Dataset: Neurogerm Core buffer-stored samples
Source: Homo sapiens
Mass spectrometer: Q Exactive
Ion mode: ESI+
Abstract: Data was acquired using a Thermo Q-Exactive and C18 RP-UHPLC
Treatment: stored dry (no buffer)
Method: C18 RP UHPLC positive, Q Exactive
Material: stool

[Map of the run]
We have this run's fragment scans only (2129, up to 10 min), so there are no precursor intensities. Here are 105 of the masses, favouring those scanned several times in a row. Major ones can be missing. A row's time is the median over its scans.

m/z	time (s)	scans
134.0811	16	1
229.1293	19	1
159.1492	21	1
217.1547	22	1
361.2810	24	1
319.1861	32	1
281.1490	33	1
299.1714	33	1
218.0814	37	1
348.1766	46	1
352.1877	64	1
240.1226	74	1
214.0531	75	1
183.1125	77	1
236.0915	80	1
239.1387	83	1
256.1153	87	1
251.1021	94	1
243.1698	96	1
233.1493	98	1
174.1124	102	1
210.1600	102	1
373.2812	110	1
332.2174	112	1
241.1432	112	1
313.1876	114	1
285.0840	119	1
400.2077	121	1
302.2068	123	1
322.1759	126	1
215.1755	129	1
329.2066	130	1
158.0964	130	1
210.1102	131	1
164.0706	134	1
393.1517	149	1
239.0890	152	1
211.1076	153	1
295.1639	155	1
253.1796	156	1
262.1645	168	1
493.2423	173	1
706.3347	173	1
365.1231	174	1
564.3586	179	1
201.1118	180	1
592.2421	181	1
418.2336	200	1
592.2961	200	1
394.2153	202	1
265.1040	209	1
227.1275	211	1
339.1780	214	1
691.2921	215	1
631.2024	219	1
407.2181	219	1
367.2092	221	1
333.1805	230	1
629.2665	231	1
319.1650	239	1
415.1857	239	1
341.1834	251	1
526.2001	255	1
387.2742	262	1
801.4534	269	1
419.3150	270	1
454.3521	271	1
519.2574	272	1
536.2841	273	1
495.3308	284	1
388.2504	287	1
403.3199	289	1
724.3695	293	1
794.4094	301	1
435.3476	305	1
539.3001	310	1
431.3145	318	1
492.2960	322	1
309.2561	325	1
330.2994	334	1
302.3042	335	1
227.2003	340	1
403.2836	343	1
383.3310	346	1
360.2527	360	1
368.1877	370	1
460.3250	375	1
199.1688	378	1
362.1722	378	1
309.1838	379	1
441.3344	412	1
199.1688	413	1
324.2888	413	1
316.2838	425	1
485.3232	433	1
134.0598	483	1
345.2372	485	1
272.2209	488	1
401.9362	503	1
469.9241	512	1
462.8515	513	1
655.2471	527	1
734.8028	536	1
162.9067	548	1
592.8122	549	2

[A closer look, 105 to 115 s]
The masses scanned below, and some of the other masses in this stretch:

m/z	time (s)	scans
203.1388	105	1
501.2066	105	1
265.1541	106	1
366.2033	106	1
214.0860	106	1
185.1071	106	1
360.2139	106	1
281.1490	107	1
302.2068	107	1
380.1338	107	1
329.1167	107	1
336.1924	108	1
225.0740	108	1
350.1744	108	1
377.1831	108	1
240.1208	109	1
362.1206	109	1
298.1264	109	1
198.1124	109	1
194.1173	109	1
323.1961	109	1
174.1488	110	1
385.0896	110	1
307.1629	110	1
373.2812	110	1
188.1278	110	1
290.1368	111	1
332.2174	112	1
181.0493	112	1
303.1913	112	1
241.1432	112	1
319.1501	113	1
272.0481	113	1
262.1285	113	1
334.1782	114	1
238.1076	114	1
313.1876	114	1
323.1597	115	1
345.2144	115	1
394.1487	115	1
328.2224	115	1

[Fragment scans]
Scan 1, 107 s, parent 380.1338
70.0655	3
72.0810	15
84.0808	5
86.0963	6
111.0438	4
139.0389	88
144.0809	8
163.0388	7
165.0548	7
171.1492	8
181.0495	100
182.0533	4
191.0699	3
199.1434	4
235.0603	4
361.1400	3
Likely formula C18H18O8 ([M+NH4]+, ion C18H22NO8+).
Peak formulas, by exact mass: 181.0495: C9H9O4+ (loss of C9H13NO4); 165.0548: C9H9O3+; 163.0388: C9H7O3+; 139.0389: C7H7O3+; 111.0438: C6H7O2+

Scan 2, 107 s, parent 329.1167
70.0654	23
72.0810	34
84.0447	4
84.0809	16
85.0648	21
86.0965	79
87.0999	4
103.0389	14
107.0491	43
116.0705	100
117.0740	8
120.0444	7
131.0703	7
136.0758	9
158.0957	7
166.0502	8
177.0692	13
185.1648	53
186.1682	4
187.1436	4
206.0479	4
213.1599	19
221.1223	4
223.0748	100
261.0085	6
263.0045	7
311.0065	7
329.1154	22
By mass alone: 158.0957 C11H12N+, 136.0758 C8H10NO+, 131.0703 C6H11O3+, 116.0705 C5H10NO2+, 107.0491 C7H7O+, 103.0389 C4H7O3+, 86.0965 C5H12N+, 85.0648 C5H9O+, 84.0809 C5H10N+, 72.0810 C4H10N+, 70.0654 C4H8N+. Often a marker: 86.0965 (leucine or isoleucine immonium), 84.0809 (lysine or pipecolate immonium), 70.0654 (proline immonium); isomers are possible. Tentative formulas, best first: C14H21N2O5S+ 0.10. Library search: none.

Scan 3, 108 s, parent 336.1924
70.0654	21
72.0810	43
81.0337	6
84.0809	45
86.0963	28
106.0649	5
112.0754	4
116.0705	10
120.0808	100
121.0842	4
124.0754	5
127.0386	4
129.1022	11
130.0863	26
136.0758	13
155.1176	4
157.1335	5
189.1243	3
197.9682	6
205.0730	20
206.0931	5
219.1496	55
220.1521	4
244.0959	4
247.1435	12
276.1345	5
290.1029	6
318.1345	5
Likely formula C17H25N3O4 ([M+H]+, ion C17H26N3O4+).
Candidates for C17H25N3O4 [M+H]+, with the chance of each: Phe-Val-Ala, CC(NC(=O)C(NC(=O)C(N)Cc1ccccc1)C(C)C)C(=O)O, p=45%; Phe-Ala-Val, CC(NC(=O)C(N)Cc1ccccc1)C(=O)NC(C(=O)O)C(C)C, p=8%; none of these, p=47%
Peak formulas, by exact mass: 276.1345: C14H18N3O3+ (loss of C3H8O); 247.1435: C14H19N2O2+ (loss of C3H7NO2); 219.1496: C13H19N2O+ (loss of C4H7NO3); 206.0931: C10H12N3O2+ (loss of C7H14O2); 205.0730: C11H11NO3+•; 157.1335: C8H17N2O+ (loss of C9H9NO3); 136.0758: C8H10NO+; 130.0863: C6H12NO2+; 129.1022: C6H13N2O+; 124.0754: C7H10NO+; 120.0808: C8H10N+; 116.0705: C5H10NO2+; 106.0649: C7H8N+; 86.0963: C5H12N+; 84.0809: C5H10N+; 81.0337: C5H5O+; 72.0810: C4H10N+; 70.0654: C4H8N+

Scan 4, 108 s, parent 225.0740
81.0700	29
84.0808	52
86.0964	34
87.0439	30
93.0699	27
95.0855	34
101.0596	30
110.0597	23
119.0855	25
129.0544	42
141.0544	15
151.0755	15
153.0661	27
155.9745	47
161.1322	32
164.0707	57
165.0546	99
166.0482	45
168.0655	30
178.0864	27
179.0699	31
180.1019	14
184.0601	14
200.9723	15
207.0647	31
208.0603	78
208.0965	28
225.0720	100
Precursor loses H2O to 207.0647, CH2O2 to 179.0699. By mass alone: 168.0655 C8H10NO3+, 153.0661 C7H9N2O2+, 119.0855 C9H11+, 101.0596 C5H9O2+, 95.0855 C7H11+, 93.0699 C7H9+, 87.0439 C4H7O2+, 81.0700 C6H9+. Formula: undetermined. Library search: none.

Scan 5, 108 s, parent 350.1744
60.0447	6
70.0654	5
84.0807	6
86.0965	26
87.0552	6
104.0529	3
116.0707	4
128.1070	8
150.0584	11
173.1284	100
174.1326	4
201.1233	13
Likely formula C14H27N3O5S ([M+H]+, ion C14H28N3O5S+). Likely class: Carboxylic acids and derivatives.
Peak formulas, by exact mass: 201.1233: C9H17N2O3+ (loss of C5H11NO2S); 173.1284: C8H17N2O2+ (loss of C6H11NO3S); 150.0584: C5H12NO2S+; 128.1070: C7H14NO+; 87.0552: C3H7N2O+; 86.0965: C5H12N+; 84.0807: C5H10N+; 70.0654: C4H8N+; 60.0447: C2H6NO+

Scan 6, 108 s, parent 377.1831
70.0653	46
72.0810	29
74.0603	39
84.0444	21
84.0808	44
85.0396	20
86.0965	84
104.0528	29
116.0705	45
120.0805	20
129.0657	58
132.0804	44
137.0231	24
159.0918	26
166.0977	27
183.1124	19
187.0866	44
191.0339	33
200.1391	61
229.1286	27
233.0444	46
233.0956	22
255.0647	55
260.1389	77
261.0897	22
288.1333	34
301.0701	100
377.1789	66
By mass alone: 159.0918 C10H11N2+, 132.0804 C9H10N+, 129.0657 C5H9N2O2+, 120.0805 C8H10N+, 116.0705 C5H10NO2+, 86.0965 C5H12N+, 85.0396 C3H5N2O+, 84.0808 C5H10N+, 84.0444 C4H6NO+, 74.0603 C3H8NO+, 72.0810 C4H10N+, 70.0653 C4H8N+. Often a marker: 159.0918 (tryptophan immonium), 120.0805 (phenylalanine immonium), 86.0965 (leucine or isoleucine immonium); isomers are possible. Formula: undetermined. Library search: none.

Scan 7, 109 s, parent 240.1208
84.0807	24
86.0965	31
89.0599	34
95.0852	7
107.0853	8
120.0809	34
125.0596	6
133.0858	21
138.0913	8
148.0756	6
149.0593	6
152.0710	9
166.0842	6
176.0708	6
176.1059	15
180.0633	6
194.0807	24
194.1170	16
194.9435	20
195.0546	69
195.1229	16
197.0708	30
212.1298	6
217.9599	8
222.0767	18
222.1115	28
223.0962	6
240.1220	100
Ion formula probably C10H19NNaO4+. This ion alone may not settle the call.

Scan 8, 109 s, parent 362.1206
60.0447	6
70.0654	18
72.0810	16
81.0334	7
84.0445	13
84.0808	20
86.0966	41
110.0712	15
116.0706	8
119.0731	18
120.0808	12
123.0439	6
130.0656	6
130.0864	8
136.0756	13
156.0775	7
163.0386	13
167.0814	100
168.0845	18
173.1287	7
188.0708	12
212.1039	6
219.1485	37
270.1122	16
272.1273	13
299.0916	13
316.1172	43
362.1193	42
By mass alone: 167.0814 C8H11N2O2+, 130.0864 C6H12NO2+, 130.0656 C9H8N+, 120.0808 C8H10N+, 116.0706 C5H10NO2+, 110.0712 C5H8N3+, 86.0966 C5H12N+, 84.0808 C5H10N+, 84.0445 C4H6NO+, 72.0810 C4H10N+, 70.0654 C4H8N+, 60.0447 C2H6NO+. Often a marker: 110.0712 (histidine immonium), 86.0966 (leucine or isoleucine immonium), 84.0808 (lysine or pipecolate immonium); isomers are possible. Formula: undetermined. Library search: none.

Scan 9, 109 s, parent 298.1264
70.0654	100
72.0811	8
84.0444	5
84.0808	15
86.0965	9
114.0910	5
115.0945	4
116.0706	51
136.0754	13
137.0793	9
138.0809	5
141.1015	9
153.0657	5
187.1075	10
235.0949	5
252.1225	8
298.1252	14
Likely formula C14H19NO6 ([M+H]+, ion C14H20NO6+). Likely class: Carboxylic acids and derivatives.
Peak formulas, by exact mass: 298.1252: C14H20NO6+ (precursor); 252.1225: C13H18NO4+ (loss of CH2O2); 136.0754: C8H10NO+ (loss of C6H10O5); 116.0706: C5H10NO2+ (loss of C9H10O4); 114.0910: C6H12NO+ (loss of C8H8O5); 86.0965: C5H12N+; 84.0808: C5H10N+; 84.0444: C4H6NO+; 72.0811: C4H10N+; 70.0654: C4H8N+

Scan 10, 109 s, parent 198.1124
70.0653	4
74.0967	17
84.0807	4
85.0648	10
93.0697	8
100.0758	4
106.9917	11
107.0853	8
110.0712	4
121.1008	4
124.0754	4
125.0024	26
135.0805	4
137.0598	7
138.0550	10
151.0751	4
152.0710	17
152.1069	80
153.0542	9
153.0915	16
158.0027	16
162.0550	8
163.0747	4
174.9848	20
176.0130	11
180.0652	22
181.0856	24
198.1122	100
Ion formula C10H16NO3+; adduct and structure open.
Peak formulas, by exact mass: 198.1122: C10H16NO3+ (precursor); 181.0856: C10H13O3+ (loss of NH3); 163.0747: C10H11O2+ (loss of H2O + NH3); 153.0915: C9H13O2+ (loss of CH3NO); 153.0542: C8H9O3+ (loss of C2H7N); 152.1069: C9H14NO+ (loss of CH2O2); 152.0710: C8H10NO2+ (loss of C2H6O); 151.0751: C9H11O2+ (loss of CH5NO); 138.0550: C7H8NO2+ (loss of C3H8O); 137.0598: C8H9O2+ (loss of C2H7NO); 135.0805: C9H11O+ (loss of CH5NO2); 124.0754: C7H10NO+ (loss of C3H6O2); 121.1008: C9H13+ (loss of CH3NO3); 107.0853: C8H11+ (loss of C2H5NO3); 100.0758: C5H10NO+ (loss of C5H6O2); 93.0697: C7H9+ (loss of C3H7NO3); 85.0648: C5H9O+ (loss of C5H7NO2); 84.0807: C5H10N+ (loss of C5H6O3); 74.0967: C4H12N+ (loss of C6H4O3); 70.0653: C4H8N+ (loss of C6H8O3)

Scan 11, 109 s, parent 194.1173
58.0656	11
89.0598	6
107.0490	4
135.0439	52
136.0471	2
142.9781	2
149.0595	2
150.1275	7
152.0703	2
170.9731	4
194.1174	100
Ion formula C11H16NO2+; adduct and structure open.
Candidates for C11H16NO2 [M]+, with the chance of each: (4-carboxyphenyl)methyl-trimethylazanium, C[N+](C)(C)Cc1ccc(C(=O)O)cc1, p=15%; C[N+](C)(C)CC(=O)c1ccc(O)cc1 (in silico), p=7%; none of these, p=78%
Peak formulas, by exact mass: 194.1174: C11H16NO2+ (precursor); 150.1275: C10H16N+ (loss of CO2); 149.0595: C9H9O2+ (loss of C2H7N); 135.0439: C8H7O2+ (loss of C3H9N); 107.0490: C7H7O+ (loss of C4H9NO); 58.0656: C3H8N+ (loss of C8H8O2)

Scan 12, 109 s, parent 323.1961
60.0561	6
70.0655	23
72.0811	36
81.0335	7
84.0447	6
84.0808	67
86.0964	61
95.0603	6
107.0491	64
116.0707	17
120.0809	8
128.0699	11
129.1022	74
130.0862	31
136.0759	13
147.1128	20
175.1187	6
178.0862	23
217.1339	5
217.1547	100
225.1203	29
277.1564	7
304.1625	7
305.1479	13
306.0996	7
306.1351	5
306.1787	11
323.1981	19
Likely formula C17H26N2O4 ([M+H]+, ion C17H27N2O4+).
Peak formulas, by exact mass: 323.1981: C17H27N2O4+ (precursor); 217.1547: C10H21N2O3+ (loss of C7H6O); 217.1339: C13H17N2O+ (loss of C4H10O3); 178.0862: C10H12NO2+ (loss of C7H15NO2); 147.1128: C6H15N2O2+ (loss of C11H12O2); 136.0759: C8H10NO+ (loss of C9H17NO3); 130.0862: C6H12NO2+ (loss of C11H15NO2); 129.1022: C6H13N2O+ (loss of C11H14O3); 128.0699: C6H10NO2+ (loss of C11H17NO2); 120.0809: C8H10N+; 116.0707: C5H10NO2+; 107.0491: C7H7O+; 95.0603: C5H7N2+; 86.0964: C5H12N+; 84.0808: C5H10N+; 84.0447: C4H6NO+; 81.0335: C5H5O+; 72.0811: C4H10N+; 70.0655: C4H8N+

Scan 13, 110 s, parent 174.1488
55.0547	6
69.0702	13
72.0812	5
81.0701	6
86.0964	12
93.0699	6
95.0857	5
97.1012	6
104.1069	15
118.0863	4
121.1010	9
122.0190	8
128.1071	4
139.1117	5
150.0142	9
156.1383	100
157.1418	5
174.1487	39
Tentatively 9-aminononanoic acid, NCCCCCCCCC(=O)O (C9H19NO2, [M+H]+).
Candidates for C9H19NO2 [M+H]+, with the chance of each: 9-aminononanoic acid, NCCCCCCCCC(=O)O, p=64%; none of these, p=36%
Peak formulas, by exact mass: 174.1487: C9H20NO2+ (precursor); 156.1383: C9H18NO+ (loss of H2O); 139.1117: C9H15O+ (loss of H2O + NH3); 128.1071: C7H14NO+ (loss of C2H6O); 121.1010: C9H13+ (loss of 2 H2O + NH3); 104.1069: C5H14NO+ (loss of C4H6O); 97.1012: C7H13+ (loss of C2H7NO2); 95.0857: C7H11+; 93.0699: C7H9+; 86.0964: C5H12N+ (loss of C4H8O2); 81.0701: C6H9+; 72.0812: C4H10N+ (loss of C5H10O2); 69.0702: C5H9+ (loss of C4H11NO2); 55.0547: C4H7+ (loss of C5H13NO2)

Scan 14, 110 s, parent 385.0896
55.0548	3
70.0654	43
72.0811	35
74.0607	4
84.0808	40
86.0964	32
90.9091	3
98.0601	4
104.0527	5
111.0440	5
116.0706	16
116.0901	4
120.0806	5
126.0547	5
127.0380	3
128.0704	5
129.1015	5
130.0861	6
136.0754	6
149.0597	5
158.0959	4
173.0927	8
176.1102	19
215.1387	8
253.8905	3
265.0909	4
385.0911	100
Elutes with scan 1, and together they fit one molecule, C18H18O8, as [M+NH4]+ there and [M+Na]+ here. From this scan alone: By mass alone: 158.0959 C11H12N+, 120.0806 C8H10N+, 116.0706 C5H10NO2+, 111.0440 C6H7O2+, 98.0601 C5H8NO+, 86.0964 C5H12N+, 84.0808 C5H10N+, 74.0607 C3H8NO+, 72.0811 C4H10N+, 70.0654 C4H8N+, 55.0548 C4H7+. Often a marker: 86.0964 (leucine or isoleucine immonium), 84.0808 (lysine or pipecolate immonium), 70.0654 (proline immonium); isomers are possible. Tentative formulas, best first: C12H21N2O10S+ 0.25. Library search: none.

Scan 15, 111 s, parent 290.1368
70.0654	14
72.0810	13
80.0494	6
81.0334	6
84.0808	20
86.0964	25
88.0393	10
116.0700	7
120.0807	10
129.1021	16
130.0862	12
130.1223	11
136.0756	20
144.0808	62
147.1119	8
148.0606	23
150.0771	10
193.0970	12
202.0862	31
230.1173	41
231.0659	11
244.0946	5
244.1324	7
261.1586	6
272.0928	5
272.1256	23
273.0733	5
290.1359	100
Precursor loses H2O to 272.1256, CH2O2 to 244.1324. Tentative formulas, best first: C16H20NO4+ 0.82. If right, neutral C16H19NO4, [M+H]+. Under C16H20NO4+: assigned product ions: 244.1324 C15H18NO2+, 231.0659 C13H11O4+, 230.1173 C14H16NO2+, 202.0862 C12H12NO2+, 148.0606 C5H10NO4+, 144.0808 C10H10N+, 136.0756 C8H10NO+, 130.0862 C6H12NO2+, 120.0807 C8H10N+, 116.0700 C5H10NO2+, 88.0393 C3H6NO2+, 86.0964 C5H12N+, 84.0808 C5H10N+, 81.0334 C5H5O+, 80.0494 C5H6N+, 72.0810 C4H10N+, 70.0654 C4H8N+. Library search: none.

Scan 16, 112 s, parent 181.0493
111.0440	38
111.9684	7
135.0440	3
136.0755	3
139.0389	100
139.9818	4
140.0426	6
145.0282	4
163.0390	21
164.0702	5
Likely formula C9H8O4 ([M+H]+, ion C9H9O4+).
Peak formulas, by exact mass: 163.0390: C9H7O3+ (loss of H2O); 139.0389: C7H7O3+ (loss of C2H2O); 111.0440: C6H7O2+ (loss of C3H2O2)

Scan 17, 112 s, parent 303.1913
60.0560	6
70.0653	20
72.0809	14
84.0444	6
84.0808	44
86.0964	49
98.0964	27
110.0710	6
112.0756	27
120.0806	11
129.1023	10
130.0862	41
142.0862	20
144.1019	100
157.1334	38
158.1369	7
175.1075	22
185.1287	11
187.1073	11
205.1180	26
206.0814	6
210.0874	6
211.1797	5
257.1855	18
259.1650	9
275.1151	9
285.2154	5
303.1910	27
Likely formula C14H26N2O5 ([M+H]+, ion C14H27N2O5+).
Peak formulas, by exact mass: 303.1910: C14H27N2O5+ (precursor); 259.1650: C12H23N2O4+ (loss of C2H4O); 257.1855: C13H25N2O3+ (loss of CH2O2); 211.1797: C12H23N2O+ (loss of C2H4O4); 205.1180: C8H17N2O4+ (loss of C6H10O); 187.1073: C8H15N2O3+ (loss of C6H12O2); 185.1287: C9H17N2O2+ (loss of C5H10O3); 175.1075: C7H15N2O3+ (loss of C7H12O2); 157.1334: C8H17N2O+ (loss of C6H10O4); 144.1019: C7H14NO2+ (loss of C7H13NO3); 142.0862: C7H12NO2+ (loss of C7H15NO3); 130.0862: C6H12NO2+ (loss of C8H15NO3); 129.1023: C6H13N2O+ (loss of C8H14O4); 120.0806: C8H10N+; 112.0756: C6H10NO+ (loss of C8H17NO4); 98.0964: C6H12N+; 86.0964: C5H12N+; 84.0808: C5H10N+; 84.0444: C4H6NO+; 72.0809: C4H10N+; 70.0653: C4H8N+

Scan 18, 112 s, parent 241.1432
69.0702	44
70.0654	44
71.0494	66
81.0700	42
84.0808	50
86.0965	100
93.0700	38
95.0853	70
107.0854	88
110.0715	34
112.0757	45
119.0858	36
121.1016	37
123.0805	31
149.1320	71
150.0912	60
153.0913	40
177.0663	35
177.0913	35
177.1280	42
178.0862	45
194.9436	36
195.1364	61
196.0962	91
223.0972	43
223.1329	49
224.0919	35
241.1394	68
Precursor loses H2O to 223.1329, CH2O2 + H2O to 177.1280, C6H10O4 to 95.0853. By mass alone: 149.1320 C11H17+, 123.0805 C8H11O+, 121.1016 C9H13+, 119.0858 C9H11+, 107.0854 C8H11+, 95.0853 C7H11+, 93.0700 C7H9+, 86.0965 C5H12N+, 84.0808 C5H10N+, 81.0700 C6H9+, 71.0494 C4H7O+, 70.0654 C4H8N+, 69.0702 C5H9+. Often a marker: 86.0965 (leucine or isoleucine immonium), 84.0808 (lysine or pipecolate immonium), 70.0654 (proline immonium); isomers are possible. Formula: undetermined. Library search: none.

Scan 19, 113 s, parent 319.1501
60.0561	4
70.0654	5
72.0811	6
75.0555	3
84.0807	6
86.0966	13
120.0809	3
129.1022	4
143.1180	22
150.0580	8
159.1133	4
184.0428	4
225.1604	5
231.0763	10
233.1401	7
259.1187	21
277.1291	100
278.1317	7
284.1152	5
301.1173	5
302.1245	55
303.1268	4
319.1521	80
Precursor loses NH3 to 302.1245, C6H8O6 to 143.1180. Tentative formulas, best first: C13H23N2O7+ 0.66; C14H19N6O3+ 0.33. Under C13H23N2O7+: fragments: 302.1245 C13H20NO7+, 277.1291 C12H21O7+, 259.1187 C12H19O6+, 231.0763 C12H11N2O3+, 143.1180 C7H15N2O+, 86.0966 C5H12N+, 84.0807 C5H10N+, 72.0811 C4H10N+, 70.0654 C4H8N+. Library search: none.

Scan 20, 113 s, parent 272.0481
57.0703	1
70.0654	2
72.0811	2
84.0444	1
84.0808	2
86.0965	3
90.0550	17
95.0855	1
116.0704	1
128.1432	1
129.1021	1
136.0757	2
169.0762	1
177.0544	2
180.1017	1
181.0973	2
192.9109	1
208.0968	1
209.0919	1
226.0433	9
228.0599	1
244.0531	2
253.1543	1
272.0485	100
Precursor loses CO to 244.0531, CH2O2 to 226.0433. Tentative formulas, best first: C13H10N3O2S+ 0.86. If right, neutral C13H9N3O2S, [M+H]+. Under C13H10N3O2S+: assigned product ions: 244.0531 C12H10N3OS+, 228.0599 C12H10N3S+, 226.0433 C12H8N3S+, 169.0762 C11H9N2+. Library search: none.

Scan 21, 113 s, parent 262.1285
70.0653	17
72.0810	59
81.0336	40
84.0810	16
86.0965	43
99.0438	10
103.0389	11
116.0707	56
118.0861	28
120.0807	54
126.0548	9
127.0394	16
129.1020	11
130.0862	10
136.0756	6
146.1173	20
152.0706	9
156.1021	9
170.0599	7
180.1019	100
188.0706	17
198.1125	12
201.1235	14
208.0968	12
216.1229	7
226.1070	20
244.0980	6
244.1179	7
Likely formula C11H19NO6 ([M+H]+, ion C11H20NO6+). Likely class: Carboxylic acids and derivatives.
Candidates for C11H19NO6 [M+H]+, with the chance of each: CC(C)C(NC(=O)CC(C)(O)CC(=O)O)C(=O)O (in silico), p=13%; none of these, p=87%
Peak formulas, by exact mass: 244.1179: C11H18NO5+ (loss of H2O); 226.1070: C11H16NO4+ (loss of 2 H2O); 216.1229: C10H18NO4+ (loss of CH2O2); 208.0968: C11H14NO3+ (loss of 3 H2O); 198.1125: C10H16NO3+ (loss of CH2O2 + H2O); 180.1019: C10H14NO2+; 156.1021: C8H14NO2+ (loss of C3H6O4); 152.0706: C8H10NO2+; 146.1173: C7H16NO2+ (loss of C4H4O4); 136.0756: C8H10NO+; 130.0862: C6H12NO2+ (loss of C5H8O4); 127.0394: C6H7O3+ (loss of C5H13NO3); 126.0548: C6H8NO2+ (loss of C5H12O4); 120.0807: C8H10N+; 118.0861: C5H12NO2+ (loss of C6H8O4); 116.0707: C5H10NO2+ (loss of C6H10O4); 103.0389: C4H7O3+ (loss of C7H13NO3); 99.0438: C5H7O2+ (loss of C6H13NO4); 86.0965: C5H12N+ (loss of C6H8O6); 84.0810: C5H10N+ (loss of C6H10O6); 81.0336: C5H5O+ (loss of C6H15NO5); 72.0810: C4H10N+ (loss of C7H10O6); 70.0653: C4H8N+ (loss of C7H12O6)

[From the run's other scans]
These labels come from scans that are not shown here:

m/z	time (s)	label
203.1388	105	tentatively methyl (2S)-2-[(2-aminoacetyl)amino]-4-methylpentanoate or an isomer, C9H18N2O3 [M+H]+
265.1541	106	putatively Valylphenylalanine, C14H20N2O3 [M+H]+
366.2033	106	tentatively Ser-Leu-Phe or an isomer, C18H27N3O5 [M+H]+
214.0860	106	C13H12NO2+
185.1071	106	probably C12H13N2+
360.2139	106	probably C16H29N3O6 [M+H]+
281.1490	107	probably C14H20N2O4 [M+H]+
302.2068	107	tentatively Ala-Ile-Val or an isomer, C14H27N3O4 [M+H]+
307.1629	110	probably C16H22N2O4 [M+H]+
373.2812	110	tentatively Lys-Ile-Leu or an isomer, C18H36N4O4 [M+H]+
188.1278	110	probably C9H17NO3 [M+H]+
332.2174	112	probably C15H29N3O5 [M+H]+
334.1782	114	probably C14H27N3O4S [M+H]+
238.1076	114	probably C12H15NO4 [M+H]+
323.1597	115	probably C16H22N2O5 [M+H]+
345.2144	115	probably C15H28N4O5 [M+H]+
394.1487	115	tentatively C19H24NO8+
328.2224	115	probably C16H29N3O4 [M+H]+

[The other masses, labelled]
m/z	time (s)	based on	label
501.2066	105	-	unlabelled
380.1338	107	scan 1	probably C18H18O8 [M+NH4]+
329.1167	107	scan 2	unlabelled
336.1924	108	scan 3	probably C17H25N3O4 [M+H]+
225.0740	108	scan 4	unlabelled
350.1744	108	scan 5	probably C14H27N3O5S [M+H]+
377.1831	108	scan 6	unlabelled
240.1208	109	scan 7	tentatively C10H19NNaO4+
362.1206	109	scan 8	unlabelled
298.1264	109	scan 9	probably C14H19NO6 [M+H]+
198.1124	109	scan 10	C10H16NO3+
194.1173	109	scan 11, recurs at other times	C11H16NO2+ (perhaps background, or a peak's tail)
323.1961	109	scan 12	probably C17H26N2O4 [M+H]+
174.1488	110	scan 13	tentatively 9-aminononanoic acid, C9H19NO2 [M+H]+
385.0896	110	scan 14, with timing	probably [M+Na]+ of the molecule that gives 380.1338 (C18H18O8)
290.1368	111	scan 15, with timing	probably [M+H-NH3]+ of the molecule that gives 307.1629 (C16H22N2O4)
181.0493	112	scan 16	probably C9H8O4 [M+H]+
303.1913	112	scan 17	probably C14H26N2O5 [M+H]+
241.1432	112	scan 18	unlabelled
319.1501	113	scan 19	unlabelled
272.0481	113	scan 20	unlabelled
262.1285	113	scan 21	probably C11H19NO6 [M+H]+
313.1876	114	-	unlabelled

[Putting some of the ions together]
- At 107 s, 2 masses probably come from one molecule, C18H18O8: 380.1338 [M+NH4]+ and 385.0896 [M+Na]+.
- At 110 s, 2 masses probably come from one molecule, C16H22N2O4: 307.1629 [M+H]+ and 290.1368 [M+H-NH3]+.